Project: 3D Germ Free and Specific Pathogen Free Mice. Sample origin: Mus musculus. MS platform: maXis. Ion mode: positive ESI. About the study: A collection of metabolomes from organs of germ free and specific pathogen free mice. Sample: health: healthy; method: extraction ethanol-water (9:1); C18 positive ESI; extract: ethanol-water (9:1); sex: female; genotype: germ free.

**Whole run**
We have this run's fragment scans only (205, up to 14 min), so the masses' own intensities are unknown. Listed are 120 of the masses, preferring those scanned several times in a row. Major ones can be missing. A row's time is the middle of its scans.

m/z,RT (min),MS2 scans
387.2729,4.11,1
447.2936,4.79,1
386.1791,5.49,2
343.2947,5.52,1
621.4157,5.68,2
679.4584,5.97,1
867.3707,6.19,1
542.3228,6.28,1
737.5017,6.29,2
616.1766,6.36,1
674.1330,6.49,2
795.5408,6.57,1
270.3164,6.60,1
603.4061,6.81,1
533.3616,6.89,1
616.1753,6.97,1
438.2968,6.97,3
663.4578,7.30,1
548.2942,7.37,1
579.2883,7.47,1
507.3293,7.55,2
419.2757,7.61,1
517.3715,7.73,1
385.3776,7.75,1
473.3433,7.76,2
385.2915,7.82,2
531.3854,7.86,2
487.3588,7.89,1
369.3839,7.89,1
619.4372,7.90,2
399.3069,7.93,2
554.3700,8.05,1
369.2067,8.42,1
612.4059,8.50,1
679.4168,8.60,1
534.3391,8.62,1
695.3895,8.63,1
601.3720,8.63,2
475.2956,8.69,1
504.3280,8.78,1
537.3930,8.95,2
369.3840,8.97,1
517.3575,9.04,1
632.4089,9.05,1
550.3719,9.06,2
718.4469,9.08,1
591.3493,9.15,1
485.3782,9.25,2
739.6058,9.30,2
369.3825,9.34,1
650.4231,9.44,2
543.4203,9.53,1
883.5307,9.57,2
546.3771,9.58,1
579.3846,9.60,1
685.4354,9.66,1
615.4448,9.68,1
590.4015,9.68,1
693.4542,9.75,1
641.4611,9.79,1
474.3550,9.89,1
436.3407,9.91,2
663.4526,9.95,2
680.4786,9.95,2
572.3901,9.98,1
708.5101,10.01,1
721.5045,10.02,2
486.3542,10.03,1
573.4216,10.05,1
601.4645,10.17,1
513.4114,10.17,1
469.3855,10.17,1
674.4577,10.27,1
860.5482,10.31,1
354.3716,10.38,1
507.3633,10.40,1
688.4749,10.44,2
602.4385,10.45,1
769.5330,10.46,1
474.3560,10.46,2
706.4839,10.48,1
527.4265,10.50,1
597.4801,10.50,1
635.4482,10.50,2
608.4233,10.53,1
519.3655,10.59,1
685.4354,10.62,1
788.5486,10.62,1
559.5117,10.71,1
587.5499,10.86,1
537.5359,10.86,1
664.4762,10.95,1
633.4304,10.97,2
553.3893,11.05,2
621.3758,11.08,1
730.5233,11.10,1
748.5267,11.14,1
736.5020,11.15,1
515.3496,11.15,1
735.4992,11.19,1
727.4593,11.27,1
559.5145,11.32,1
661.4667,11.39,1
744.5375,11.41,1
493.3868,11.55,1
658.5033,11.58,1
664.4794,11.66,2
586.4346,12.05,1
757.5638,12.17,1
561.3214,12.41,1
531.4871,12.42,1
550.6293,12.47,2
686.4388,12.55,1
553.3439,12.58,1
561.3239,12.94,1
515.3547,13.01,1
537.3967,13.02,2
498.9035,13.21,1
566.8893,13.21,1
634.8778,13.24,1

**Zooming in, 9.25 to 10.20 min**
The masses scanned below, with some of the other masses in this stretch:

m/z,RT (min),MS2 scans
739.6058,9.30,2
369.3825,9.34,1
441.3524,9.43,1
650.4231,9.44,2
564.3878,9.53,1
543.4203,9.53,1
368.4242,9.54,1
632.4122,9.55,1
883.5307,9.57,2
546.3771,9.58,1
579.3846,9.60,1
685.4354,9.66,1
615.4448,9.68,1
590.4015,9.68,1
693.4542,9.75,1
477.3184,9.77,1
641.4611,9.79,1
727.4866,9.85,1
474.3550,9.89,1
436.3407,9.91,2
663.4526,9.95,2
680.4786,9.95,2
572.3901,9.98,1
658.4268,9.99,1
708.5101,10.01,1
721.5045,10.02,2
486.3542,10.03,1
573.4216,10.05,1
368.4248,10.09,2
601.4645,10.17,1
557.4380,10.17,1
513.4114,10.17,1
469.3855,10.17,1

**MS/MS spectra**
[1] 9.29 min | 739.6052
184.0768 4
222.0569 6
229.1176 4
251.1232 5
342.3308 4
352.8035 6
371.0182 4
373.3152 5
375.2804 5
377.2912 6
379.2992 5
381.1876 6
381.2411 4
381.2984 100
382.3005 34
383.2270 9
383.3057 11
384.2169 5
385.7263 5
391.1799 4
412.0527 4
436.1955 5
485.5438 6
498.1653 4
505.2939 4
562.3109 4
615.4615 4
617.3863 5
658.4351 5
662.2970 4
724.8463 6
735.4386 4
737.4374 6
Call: Ion formula C42H84NaO8+; adduct and structure open. A better scan would help confirm this.
Annotated peaks: 377.2912: C20H41O6+

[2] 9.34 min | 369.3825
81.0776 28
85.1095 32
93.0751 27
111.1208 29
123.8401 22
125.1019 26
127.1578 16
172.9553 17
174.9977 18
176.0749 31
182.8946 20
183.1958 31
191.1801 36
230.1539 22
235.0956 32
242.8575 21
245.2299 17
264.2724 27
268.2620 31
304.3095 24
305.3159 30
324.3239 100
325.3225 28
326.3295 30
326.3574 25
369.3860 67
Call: Best ion formula, uncertain: C23H49N2O+. A better scan would help confirm this.

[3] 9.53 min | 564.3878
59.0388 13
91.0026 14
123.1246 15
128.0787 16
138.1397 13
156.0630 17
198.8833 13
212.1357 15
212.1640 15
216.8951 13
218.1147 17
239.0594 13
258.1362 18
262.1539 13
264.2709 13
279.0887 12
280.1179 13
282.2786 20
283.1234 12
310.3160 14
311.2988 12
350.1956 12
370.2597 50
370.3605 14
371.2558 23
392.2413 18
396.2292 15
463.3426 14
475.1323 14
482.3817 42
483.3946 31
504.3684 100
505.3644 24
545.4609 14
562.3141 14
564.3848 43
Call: Best ion formula, uncertain: C32H54NO7+.
Annotated peaks: 564.3848: C32H54NO7+ (precursor); 504.3684: C30H50NO5+ (C2H4O2 lost); 482.3817: C28H52NO5+ (C4H2O2 lost); 463.3426: C28H47O5+; 392.2413: C22H34NO5+; 371.2558: C24H35O3+; 370.3605: C27H46+•; 370.2597: C20H36NO5+; 350.1956: C19H28NO5+; 282.2786: C18H36NO+; 280.1179: C14H18NO5+; 212.1640: C12H22NO2+; 91.0026: C2H3O4+

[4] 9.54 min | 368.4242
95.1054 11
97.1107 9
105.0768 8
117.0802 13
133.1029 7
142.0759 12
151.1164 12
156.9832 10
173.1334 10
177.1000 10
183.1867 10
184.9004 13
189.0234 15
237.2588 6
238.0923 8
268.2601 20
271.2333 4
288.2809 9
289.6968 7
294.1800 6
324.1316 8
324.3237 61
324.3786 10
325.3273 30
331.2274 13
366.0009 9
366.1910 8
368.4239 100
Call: Best ion formula, uncertain: C25H54N+. Some main peaks are unassigned, so the spectrum may be mixed.

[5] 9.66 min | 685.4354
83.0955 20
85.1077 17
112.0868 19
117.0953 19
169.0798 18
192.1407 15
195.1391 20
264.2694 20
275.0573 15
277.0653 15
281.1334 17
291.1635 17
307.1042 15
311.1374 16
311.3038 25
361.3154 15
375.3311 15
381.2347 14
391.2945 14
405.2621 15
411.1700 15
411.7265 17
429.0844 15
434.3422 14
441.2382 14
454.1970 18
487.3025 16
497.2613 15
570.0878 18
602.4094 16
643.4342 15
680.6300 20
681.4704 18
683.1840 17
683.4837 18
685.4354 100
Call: Ion formula C42H63NaO4P+; adduct and structure open. Another ion of the same compound would help confirm this.

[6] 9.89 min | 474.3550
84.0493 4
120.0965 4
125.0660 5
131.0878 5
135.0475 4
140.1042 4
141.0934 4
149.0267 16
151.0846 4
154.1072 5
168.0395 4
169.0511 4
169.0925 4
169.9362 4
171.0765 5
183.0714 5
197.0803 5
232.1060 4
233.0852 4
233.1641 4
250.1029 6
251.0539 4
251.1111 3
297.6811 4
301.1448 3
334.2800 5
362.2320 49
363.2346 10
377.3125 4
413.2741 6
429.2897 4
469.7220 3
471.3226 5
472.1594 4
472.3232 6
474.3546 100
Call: Best ion formula, uncertain: C29H48NO4+. A better scan would help confirm this.
Annotated peaks: 474.3546: C29H48NO4+ (precursor); 362.2320: C21H32NO4+; 197.0803: C10H13O4+

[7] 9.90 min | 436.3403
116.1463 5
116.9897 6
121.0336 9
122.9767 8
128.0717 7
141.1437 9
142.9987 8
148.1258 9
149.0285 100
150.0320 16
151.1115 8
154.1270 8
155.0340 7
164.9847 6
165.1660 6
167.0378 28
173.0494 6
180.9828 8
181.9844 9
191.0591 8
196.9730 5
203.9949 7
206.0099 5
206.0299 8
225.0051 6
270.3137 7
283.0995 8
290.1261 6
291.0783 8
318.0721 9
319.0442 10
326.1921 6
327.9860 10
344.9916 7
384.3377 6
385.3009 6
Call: Best ion formula, uncertain: C26H46NO4+. Some main peaks are unassigned, so the spectrum may be mixed.

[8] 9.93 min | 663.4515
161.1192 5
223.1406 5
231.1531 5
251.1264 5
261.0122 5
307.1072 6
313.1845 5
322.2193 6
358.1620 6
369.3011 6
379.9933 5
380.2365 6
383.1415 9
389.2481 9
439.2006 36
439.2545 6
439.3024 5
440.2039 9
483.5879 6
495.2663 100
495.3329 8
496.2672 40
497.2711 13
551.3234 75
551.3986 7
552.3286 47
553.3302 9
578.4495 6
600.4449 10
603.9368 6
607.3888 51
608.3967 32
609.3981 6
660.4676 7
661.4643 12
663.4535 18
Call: Likely Tris(2,4-di-tert-butylphenyl)phosphate, CC(C)(C)c1ccc(OP(=O)(Oc2ccc(C(C)(C)C)cc2C(C)(C)C)Oc2ccc(C(C)(C)C)cc2C(C)(C)C)c(C(C)(C)C)c1 (C42H63O4P, [M+H]+).
Ranked candidates for C42H63O4P [M+H]+: 80% Tris(2,4-di-tert-butylphenyl)phosphate, CC(C)(C)c1ccc(OP(=O)(Oc2ccc(C(C)(C)C)cc2C(C)(C)C)Oc2ccc(C(C)(C)C)cc2C(C)(C)C)c(C(C)(C)C)c1; 20% other
Annotated peaks: 663.4535: C42H64O4P+ (precursor); 608.3967: C38H57O4P+•; 607.3888: C38H56O4P+ (C4H8 lost); 495.2663: C30H40O4P+; 439.2006: C26H32O4P+; 383.1415: C22H24O4P+

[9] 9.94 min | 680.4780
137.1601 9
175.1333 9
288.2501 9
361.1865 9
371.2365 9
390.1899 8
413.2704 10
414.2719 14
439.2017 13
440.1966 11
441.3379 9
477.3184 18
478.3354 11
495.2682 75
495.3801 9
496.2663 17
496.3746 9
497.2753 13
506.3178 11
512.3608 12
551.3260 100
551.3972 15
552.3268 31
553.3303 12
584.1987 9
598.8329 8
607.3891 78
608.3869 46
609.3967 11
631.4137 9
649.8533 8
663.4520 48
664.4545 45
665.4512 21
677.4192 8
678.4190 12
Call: Elutes with scan 8, and together they fit one molecule, C42H63O4P, as [M+H]+ there and [M+NH4]+ here. The ion is then C42H67NO4P+.
Annotated peaks: 663.4520: C42H64O4P+ (NH3 lost); 609.3967: C37H56NO4P+•; 608.3869: C37H55NO4P+ (C5H12 lost); 607.3891: C38H56O4P+ (C4H11N lost); 551.3260: C34H48O4P+; 495.2682: C30H40O4P+; 440.1966: C25H31NO4P+; 439.2017: C26H32O4P+

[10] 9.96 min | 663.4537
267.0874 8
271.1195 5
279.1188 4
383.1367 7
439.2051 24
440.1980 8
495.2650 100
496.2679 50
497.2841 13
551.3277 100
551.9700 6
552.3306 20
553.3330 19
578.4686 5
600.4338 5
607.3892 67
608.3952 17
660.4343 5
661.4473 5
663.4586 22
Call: Tentative: Tris(2,4-di-tert-butylphenyl)phosphate (C42H63O4P, [M+H]+), CC(C)(C)c1ccc(OP(=O)(Oc2ccc(C(C)(C)C)cc2C(C)(C)C)Oc2ccc(C(C)(C)C)cc2C(C)(C)C)c(C(C)(C)C)c1, or a close isomer.
Annotated peaks: 663.4586: C42H64O4P+ (precursor); 607.3892: C38H56O4P+ (C4H8 lost); 551.3277: C34H48O4P+; 495.2650: C30H40O4P+; 439.2051: C26H32O4P+

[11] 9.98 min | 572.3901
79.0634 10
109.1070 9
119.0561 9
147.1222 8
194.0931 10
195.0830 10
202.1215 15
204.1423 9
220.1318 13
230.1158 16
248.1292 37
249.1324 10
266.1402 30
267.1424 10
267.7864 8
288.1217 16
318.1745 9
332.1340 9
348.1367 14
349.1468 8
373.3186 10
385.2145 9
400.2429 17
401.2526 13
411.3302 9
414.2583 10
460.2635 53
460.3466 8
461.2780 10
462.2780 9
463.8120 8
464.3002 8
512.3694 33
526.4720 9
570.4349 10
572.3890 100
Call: Formula candidates: C29H54N3O8+, score 0.11. Neutral losses: C2H4O2 to 512.3694.

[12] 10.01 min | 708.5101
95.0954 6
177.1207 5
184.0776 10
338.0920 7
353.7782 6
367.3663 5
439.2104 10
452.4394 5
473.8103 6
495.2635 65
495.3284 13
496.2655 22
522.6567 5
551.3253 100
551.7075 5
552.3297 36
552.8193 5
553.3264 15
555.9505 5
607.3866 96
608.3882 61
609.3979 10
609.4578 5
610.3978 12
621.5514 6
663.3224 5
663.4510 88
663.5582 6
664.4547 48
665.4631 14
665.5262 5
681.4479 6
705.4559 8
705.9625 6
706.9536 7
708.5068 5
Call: Best ion formula, uncertain: C49H67NNaO+. A better scan would help confirm this.
Annotated peaks: 708.5068: C49H67NNaO+ (precursor); 663.4510: C47H60NaO+ (C2H7N lost); 609.3979: C42H52NNaO+•; 608.3882: C42H51NNaO+; 551.3253: C39H44NaO+; 495.2635: C35H36NaO+

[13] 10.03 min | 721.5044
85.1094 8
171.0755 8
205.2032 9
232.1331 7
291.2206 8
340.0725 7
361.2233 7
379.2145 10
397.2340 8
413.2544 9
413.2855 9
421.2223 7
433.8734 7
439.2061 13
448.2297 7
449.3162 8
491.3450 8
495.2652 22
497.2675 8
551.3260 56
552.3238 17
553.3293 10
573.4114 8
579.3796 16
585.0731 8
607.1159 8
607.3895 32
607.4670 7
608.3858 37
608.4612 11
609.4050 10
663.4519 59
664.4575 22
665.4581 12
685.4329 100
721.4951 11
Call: Best ion formula, uncertain: C44H70N2O4P+. Another ion of the same compound would help confirm this.
Annotated peaks: 663.4519: C42H64O4P+ (C2H6N2 lost); 609.4050: C38H58O4P+; 608.3858: C37H55NO4P+; 607.3895: C38H56O4P+; 573.4114: C42H53O+; 552.3238: C33H47NO4P+; 551.3260: C34H48O4P+; 495.2652: C30H40O4P+; 413.2855: C30H37O+; 413.2544: C21H38N2O4P+; 361.2233: C17H34N2O4P+; 340.0725: C18H15NO4P+

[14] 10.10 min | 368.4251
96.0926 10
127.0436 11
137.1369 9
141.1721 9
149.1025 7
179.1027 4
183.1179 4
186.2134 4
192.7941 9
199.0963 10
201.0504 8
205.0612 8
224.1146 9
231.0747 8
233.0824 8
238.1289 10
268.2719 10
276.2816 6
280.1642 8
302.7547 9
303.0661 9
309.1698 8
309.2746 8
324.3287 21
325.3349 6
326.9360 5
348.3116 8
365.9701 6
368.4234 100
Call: Best ion formula, uncertain: C25H54N+. A better scan would help confirm this.

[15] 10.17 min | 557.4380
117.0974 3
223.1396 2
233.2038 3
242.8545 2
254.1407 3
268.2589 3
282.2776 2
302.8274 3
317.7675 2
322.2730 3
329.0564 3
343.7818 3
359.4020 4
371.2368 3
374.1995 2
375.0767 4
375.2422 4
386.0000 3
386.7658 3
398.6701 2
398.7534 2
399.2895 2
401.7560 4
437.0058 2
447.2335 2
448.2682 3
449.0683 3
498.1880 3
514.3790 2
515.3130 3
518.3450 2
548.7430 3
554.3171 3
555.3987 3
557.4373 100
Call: Best ion formula, uncertain: C30H62NaO7+. Another ion of the same compound would help confirm this.

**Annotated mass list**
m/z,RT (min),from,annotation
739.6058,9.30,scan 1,probably C42H84NaO8+
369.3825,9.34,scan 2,tentatively C23H49N2O+
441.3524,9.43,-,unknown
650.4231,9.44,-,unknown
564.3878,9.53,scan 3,tentatively C32H54NO7+
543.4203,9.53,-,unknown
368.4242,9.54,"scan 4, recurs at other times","tentatively C25H54N+ (the spectrum may be mixed) (perhaps background, or a peak's tail)"
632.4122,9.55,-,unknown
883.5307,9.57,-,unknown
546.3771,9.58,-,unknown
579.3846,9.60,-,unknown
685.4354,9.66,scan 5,probably C42H63NaO4P+
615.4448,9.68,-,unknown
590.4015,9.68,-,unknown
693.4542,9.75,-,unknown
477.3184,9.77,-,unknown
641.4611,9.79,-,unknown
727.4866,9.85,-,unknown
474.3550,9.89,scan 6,tentatively C29H48NO4+
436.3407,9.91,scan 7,tentatively C26H46NO4+ (the spectrum may be mixed)
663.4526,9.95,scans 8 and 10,"likely Tris(2,4-di-tert-butylphenyl)phosphate, C42H63O4P [M+H]+, usually a lab contaminant"
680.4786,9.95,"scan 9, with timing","probably [M+NH4]+ of the molecule that gives 663.4526 (likely Tris(2,4-di-tert-butylphenyl)phosphate), usually a lab contaminant"
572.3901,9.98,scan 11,unknown
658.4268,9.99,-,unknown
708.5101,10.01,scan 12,tentatively C49H67NNaO+
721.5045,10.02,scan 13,tentatively C44H70N2O4P+
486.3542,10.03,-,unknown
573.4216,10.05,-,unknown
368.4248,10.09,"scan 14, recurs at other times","tentatively C25H54N+ (perhaps background, or a peak's tail)"
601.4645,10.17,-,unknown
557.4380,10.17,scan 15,tentatively C30H62NaO7+
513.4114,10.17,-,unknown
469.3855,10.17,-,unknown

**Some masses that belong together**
- At 9.95 min, 2 masses probably come from one molecule, likely Tris(2,4-di-tert-butylphenyl)phosphate (C42H63O4P), usually a lab contaminant: 663.4526 [M+H]+ and 680.4786 [M+NH4]+.